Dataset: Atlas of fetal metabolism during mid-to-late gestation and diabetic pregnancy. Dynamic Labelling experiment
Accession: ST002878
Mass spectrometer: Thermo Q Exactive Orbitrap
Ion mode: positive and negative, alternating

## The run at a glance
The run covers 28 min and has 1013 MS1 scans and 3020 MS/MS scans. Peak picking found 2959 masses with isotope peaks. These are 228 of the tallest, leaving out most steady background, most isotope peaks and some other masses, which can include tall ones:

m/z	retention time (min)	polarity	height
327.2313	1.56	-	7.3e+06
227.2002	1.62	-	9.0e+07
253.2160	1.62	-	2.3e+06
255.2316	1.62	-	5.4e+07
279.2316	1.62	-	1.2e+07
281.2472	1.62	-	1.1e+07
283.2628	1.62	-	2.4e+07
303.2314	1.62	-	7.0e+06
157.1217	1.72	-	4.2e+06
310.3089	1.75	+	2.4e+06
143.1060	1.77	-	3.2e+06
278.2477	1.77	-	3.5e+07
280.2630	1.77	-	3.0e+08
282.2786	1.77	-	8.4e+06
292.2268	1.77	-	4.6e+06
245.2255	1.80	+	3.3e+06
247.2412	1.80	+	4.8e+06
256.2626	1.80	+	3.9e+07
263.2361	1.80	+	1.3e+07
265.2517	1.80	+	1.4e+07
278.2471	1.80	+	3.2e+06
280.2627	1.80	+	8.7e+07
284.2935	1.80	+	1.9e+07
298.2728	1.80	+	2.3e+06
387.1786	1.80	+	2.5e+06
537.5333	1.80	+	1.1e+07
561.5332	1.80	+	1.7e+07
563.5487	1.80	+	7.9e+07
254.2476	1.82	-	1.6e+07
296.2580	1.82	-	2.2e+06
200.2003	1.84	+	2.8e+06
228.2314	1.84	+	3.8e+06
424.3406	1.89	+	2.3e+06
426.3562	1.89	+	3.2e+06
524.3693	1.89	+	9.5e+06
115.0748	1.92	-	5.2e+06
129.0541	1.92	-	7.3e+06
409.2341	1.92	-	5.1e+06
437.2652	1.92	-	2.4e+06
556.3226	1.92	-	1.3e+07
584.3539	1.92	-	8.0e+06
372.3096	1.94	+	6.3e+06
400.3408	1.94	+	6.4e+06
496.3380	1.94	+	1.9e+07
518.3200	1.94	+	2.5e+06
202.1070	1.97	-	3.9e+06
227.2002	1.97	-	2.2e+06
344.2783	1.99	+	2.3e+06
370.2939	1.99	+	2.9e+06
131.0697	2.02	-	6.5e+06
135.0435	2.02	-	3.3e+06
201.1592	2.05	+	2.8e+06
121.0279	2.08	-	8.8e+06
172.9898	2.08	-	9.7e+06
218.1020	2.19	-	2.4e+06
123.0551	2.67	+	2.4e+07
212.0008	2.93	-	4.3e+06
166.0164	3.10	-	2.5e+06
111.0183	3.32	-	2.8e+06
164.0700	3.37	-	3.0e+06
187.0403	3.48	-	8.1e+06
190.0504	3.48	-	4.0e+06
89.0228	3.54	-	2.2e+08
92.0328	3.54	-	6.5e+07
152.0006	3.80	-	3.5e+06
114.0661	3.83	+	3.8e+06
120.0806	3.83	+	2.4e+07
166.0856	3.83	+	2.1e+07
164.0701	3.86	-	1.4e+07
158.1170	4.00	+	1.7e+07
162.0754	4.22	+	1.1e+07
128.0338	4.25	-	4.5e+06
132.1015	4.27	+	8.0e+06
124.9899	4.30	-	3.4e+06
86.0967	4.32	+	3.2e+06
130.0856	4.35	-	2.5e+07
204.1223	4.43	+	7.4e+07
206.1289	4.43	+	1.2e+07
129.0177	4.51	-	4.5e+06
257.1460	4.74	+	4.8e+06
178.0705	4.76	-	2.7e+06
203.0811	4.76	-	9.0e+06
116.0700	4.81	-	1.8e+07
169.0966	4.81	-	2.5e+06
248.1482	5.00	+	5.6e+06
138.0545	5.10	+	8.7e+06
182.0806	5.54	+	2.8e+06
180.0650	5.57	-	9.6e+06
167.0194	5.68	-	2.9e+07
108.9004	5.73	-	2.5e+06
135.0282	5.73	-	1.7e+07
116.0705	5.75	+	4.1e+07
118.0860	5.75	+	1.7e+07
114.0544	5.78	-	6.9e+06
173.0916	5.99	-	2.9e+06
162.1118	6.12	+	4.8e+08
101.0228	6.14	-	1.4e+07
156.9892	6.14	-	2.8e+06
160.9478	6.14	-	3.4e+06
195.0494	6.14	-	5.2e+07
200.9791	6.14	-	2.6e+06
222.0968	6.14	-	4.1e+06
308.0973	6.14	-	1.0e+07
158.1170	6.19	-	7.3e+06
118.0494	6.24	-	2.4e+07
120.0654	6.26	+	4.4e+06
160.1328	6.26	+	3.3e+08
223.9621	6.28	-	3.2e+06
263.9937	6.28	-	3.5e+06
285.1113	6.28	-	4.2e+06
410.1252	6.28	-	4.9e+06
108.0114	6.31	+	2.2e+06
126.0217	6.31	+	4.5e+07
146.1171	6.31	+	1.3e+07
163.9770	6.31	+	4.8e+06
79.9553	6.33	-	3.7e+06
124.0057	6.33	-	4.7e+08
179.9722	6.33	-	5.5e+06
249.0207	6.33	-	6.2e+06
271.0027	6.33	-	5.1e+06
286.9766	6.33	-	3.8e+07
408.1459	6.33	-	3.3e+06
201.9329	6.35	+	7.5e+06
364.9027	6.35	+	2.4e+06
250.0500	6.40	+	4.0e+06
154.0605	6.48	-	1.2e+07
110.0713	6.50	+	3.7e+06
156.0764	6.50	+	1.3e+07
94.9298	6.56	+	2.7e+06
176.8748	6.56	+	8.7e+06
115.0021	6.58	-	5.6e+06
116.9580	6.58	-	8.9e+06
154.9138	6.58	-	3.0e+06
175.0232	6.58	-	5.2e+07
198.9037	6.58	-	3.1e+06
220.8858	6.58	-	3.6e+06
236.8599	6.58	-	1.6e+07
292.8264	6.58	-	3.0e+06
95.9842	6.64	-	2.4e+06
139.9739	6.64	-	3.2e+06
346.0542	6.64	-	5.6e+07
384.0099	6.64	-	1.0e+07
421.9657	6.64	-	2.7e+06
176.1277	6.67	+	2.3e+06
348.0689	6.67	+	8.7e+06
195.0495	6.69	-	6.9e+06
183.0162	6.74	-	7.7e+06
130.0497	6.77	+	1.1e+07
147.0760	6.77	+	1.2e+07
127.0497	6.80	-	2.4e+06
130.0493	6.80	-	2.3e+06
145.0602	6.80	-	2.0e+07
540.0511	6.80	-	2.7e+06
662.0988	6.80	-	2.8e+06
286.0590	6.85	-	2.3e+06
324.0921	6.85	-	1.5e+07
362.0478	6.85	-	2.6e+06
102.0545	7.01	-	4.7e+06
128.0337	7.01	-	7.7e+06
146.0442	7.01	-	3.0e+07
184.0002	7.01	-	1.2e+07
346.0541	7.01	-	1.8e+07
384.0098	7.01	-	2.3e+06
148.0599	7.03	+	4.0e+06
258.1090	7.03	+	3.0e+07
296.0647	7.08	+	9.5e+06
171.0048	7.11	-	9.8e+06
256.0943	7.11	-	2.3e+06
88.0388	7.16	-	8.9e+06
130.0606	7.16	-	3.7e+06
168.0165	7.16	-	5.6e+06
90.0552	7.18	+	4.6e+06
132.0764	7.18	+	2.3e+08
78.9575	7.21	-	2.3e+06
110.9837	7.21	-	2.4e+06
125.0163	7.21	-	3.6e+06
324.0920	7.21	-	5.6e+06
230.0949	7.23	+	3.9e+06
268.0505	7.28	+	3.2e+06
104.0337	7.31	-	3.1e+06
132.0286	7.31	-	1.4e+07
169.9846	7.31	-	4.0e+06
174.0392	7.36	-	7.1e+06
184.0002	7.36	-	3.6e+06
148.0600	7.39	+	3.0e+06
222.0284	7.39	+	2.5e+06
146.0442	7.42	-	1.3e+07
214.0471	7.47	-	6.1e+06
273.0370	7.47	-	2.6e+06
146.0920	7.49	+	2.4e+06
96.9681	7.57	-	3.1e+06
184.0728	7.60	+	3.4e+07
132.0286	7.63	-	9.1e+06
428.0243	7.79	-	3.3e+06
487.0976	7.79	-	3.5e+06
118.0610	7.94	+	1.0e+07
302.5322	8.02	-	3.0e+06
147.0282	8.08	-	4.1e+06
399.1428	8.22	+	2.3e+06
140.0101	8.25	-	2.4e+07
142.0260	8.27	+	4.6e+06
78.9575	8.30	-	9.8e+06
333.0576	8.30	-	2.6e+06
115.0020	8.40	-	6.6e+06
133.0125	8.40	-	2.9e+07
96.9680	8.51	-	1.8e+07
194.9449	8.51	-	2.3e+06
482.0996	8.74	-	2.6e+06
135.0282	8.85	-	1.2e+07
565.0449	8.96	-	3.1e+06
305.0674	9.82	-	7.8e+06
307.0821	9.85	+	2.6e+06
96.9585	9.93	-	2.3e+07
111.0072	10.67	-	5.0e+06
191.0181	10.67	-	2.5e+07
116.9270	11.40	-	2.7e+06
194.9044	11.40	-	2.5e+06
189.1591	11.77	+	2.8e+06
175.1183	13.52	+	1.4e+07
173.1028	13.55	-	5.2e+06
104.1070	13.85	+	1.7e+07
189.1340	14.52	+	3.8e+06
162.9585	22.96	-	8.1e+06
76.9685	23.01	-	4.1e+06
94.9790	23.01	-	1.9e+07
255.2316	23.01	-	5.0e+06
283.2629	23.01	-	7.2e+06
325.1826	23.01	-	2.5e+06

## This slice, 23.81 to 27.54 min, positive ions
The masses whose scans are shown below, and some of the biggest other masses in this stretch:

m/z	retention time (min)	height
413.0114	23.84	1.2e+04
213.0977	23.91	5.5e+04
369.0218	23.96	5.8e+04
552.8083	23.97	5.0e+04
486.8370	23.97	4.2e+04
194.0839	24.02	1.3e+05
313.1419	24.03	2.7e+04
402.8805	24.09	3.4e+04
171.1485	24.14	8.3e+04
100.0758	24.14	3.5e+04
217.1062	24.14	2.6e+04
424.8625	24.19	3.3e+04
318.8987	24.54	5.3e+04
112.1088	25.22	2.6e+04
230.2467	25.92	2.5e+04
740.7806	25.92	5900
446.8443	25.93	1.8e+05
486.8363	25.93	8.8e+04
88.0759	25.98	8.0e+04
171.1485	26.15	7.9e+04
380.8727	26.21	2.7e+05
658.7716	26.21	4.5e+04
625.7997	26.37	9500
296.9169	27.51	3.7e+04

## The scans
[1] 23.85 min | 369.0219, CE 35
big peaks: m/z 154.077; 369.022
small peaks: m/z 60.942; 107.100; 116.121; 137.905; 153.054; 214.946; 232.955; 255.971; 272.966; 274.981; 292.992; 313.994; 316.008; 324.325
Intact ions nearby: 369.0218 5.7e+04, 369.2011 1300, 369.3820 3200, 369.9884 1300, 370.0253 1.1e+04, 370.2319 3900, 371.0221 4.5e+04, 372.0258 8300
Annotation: Formula candidates: C11H15ClN2O8P+, score 0.08.

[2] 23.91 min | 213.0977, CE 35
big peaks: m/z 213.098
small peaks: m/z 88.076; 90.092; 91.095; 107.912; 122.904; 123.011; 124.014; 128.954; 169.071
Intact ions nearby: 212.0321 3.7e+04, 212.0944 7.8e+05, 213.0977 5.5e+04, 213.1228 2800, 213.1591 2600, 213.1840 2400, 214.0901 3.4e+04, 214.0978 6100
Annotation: The ion is C7H18NO4S+. The selected precursor is its M+1 isotope peak.

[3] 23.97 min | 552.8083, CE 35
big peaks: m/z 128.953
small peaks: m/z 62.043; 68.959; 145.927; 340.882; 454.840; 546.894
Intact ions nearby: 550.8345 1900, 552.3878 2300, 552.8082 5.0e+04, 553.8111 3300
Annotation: Reads as inorganic or metal-containing ion.

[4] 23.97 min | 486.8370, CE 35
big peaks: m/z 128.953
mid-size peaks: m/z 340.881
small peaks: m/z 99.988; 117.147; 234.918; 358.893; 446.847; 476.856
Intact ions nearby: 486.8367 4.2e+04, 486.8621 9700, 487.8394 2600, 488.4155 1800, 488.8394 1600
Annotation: Reads as inorganic or metal-containing ion.

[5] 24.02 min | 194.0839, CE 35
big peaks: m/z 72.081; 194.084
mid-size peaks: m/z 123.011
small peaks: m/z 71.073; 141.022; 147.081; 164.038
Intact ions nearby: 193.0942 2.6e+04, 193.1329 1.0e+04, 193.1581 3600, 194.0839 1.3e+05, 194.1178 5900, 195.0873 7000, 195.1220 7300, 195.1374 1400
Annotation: Ion formula probably C7H16NO3S+.
Annotated peaks: 194.084 precursor; 164.038 C5H10NO3S+; 123.011 C3H7O3S+; 72.081 C4H10N+

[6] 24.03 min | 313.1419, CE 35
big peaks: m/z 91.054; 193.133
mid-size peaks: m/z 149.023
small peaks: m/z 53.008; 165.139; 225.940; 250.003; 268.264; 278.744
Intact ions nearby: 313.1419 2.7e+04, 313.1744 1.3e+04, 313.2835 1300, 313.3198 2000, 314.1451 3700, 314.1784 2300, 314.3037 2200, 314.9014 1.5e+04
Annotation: [M+H]+ of C19H20O4; a weak lead is Benzyl butyl phthalate, CCCCOC(=O)c1ccccc1C(=O)OCc1ccccc1 or something close to it. This scan alone may not settle the call.
Annotated peaks: 149.023 C8H5O3+; 91.054 C7H7+

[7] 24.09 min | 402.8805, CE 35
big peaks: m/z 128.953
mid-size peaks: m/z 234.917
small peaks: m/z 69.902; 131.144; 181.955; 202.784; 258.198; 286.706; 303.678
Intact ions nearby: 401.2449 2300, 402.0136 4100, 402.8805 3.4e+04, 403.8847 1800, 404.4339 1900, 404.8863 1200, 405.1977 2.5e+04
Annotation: Reads as inorganic or metal-containing ion.

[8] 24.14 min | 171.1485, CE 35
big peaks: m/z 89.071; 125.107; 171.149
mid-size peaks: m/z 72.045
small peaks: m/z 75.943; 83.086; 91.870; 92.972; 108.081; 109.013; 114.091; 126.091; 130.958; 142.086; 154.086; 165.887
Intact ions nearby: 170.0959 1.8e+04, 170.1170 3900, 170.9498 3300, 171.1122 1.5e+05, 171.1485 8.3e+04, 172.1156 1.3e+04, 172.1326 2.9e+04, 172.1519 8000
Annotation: Likely formula C9H18N2O ([M+H]+, ion C9H19N2O+). The spectrum may be mixed.
Annotated peaks: 171.149 precursor; 126.091 C7H12NO+; 125.107 C7H13N2+; 114.091 C6H12NO+; 108.081 C7H10N+; 89.071 C3H9N2O+; 83.086 C6H11+; 72.045 C3H6NO+

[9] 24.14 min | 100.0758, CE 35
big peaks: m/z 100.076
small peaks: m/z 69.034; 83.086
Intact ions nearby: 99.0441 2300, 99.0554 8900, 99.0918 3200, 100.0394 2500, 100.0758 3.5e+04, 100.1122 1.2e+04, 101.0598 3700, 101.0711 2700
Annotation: The ion is C5H10NO+. This scan alone may not settle the call.

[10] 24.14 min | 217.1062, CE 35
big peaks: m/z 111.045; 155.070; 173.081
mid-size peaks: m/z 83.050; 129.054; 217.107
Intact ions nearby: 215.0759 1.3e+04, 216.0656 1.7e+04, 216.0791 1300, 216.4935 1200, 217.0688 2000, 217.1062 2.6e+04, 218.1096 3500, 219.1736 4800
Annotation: Likely formula C10H16O5 ([M+H]+, ion C10H17O5+).
Annotated peaks: 217.107 precursor; 173.081 C8H13O4+; 155.070 C8H11O3+; 129.054 C6H9O3+; 111.045 C6H7O2+; 83.050 C5H7O+

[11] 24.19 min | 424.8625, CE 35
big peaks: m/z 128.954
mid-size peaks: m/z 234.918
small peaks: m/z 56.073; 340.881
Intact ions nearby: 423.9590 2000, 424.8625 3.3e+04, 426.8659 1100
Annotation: Reads as inorganic or metal-containing ion.

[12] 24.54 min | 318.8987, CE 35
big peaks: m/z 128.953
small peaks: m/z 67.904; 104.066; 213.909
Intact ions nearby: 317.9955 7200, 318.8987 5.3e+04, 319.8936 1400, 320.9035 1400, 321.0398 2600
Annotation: Reads as inorganic or metal-containing ion.

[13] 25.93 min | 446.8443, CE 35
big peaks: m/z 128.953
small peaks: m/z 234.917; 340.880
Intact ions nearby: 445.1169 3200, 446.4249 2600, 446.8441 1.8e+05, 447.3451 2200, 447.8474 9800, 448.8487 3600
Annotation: Reads as inorganic or metal-containing ion.

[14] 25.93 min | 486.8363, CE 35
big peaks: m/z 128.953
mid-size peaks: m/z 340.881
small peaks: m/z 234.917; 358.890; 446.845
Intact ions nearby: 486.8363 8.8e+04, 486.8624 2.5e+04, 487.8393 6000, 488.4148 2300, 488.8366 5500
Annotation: Reads as inorganic or metal-containing ion.

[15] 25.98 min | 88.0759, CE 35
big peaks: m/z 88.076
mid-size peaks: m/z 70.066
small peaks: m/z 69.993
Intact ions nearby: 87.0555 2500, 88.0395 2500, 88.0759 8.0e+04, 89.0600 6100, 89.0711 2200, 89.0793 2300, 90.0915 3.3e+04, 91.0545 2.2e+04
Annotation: Likely formula C4H9NO ([M+H]+, ion C4H10NO+). This scan alone may not settle the call.
Annotated peaks: 88.076 precursor; 70.066 C4H8N+
Possible structures (probability): 2-(1-Aziridinyl)ethanol, OCCN1CC1 as [M+H]+, p=0.16; Morpholine, C1COCCN1 as [M+H]+, p=0.06; Diethanolamine, OCCNCCO as [M+H-H2O]+, p=0.05; pyrrolidin-3-ol, OC1CCNC1 as [M+H]+, p=0.03; something else, p=0.70

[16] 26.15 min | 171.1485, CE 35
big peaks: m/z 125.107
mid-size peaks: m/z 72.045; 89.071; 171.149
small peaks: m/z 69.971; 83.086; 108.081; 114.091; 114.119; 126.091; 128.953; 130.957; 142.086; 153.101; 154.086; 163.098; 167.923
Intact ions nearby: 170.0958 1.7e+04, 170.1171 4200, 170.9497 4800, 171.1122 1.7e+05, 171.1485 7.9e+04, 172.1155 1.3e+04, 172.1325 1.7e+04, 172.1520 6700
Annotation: Likely formula C9H18N2O ([M+H]+, ion C9H19N2O+). The spectrum may be mixed.
Annotated peaks: 171.149 precursor; 126.091 C7H12NO+; 125.107 C7H13N2+; 114.091 C6H12NO+; 89.071 C3H9N2O+; 83.086 C6H11+; 72.045 C3H6NO+

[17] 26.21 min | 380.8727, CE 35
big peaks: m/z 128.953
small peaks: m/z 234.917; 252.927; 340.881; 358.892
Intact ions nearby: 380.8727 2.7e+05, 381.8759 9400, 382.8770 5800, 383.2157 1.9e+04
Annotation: Reads as inorganic or metal-containing ion.

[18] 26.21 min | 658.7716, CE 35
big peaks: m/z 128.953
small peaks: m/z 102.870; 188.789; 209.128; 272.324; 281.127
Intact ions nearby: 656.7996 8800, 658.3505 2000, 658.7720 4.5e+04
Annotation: Reads as inorganic or metal-containing ion.

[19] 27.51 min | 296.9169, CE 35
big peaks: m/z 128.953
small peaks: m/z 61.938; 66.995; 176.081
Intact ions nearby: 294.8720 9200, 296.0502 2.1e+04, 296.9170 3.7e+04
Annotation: Reads as inorganic or metal-containing ion.

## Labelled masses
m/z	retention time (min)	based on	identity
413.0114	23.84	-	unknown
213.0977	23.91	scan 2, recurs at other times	perhaps an isotope peak of C7H18NO4S+ (perhaps background, or a peak's tail)
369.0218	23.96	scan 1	unknown
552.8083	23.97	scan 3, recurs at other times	probably an inorganic or metal-containing ion (perhaps background, or a peak's tail)
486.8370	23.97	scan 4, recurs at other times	probably an inorganic or metal-containing ion (perhaps background, or a peak's tail)
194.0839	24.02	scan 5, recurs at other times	tentatively C7H16NO3S+ (perhaps background, or a peak's tail)
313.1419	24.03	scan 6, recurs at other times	tentatively Benzyl butyl phthalate or an isomer, C19H20O4 [M+H]+, usually a lab contaminant (perhaps background, or a peak's tail)
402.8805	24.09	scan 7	probably an inorganic or metal-containing ion
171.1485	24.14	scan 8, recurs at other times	probably C9H18N2O [M+H]+ (the spectrum may be mixed) (perhaps background, or a peak's tail)
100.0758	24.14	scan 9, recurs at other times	probably C5H10NO+ (perhaps background, or a peak's tail)
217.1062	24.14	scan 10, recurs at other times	probably C10H16O5 [M+H]+ (perhaps background, or a peak's tail)
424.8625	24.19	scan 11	probably an inorganic or metal-containing ion
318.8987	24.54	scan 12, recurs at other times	probably an inorganic or metal-containing ion (perhaps background, or a peak's tail)
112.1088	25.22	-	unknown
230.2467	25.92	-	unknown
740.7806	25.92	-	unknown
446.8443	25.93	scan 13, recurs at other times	probably an inorganic or metal-containing ion (perhaps background, or a peak's tail)
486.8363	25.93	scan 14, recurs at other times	probably an inorganic or metal-containing ion (perhaps background, or a peak's tail)
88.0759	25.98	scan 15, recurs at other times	probably C4H9NO [M+H]+ (perhaps background, or a peak's tail)
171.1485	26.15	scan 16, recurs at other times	probably C9H18N2O [M+H]+ (the spectrum may be mixed) (perhaps background, or a peak's tail)
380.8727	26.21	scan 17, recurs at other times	probably an inorganic or metal-containing ion (perhaps background, or a peak's tail)
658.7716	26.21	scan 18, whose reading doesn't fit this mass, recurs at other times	unknown (perhaps background, or a peak's tail)
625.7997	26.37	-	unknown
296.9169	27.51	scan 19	probably an inorganic or metal-containing ion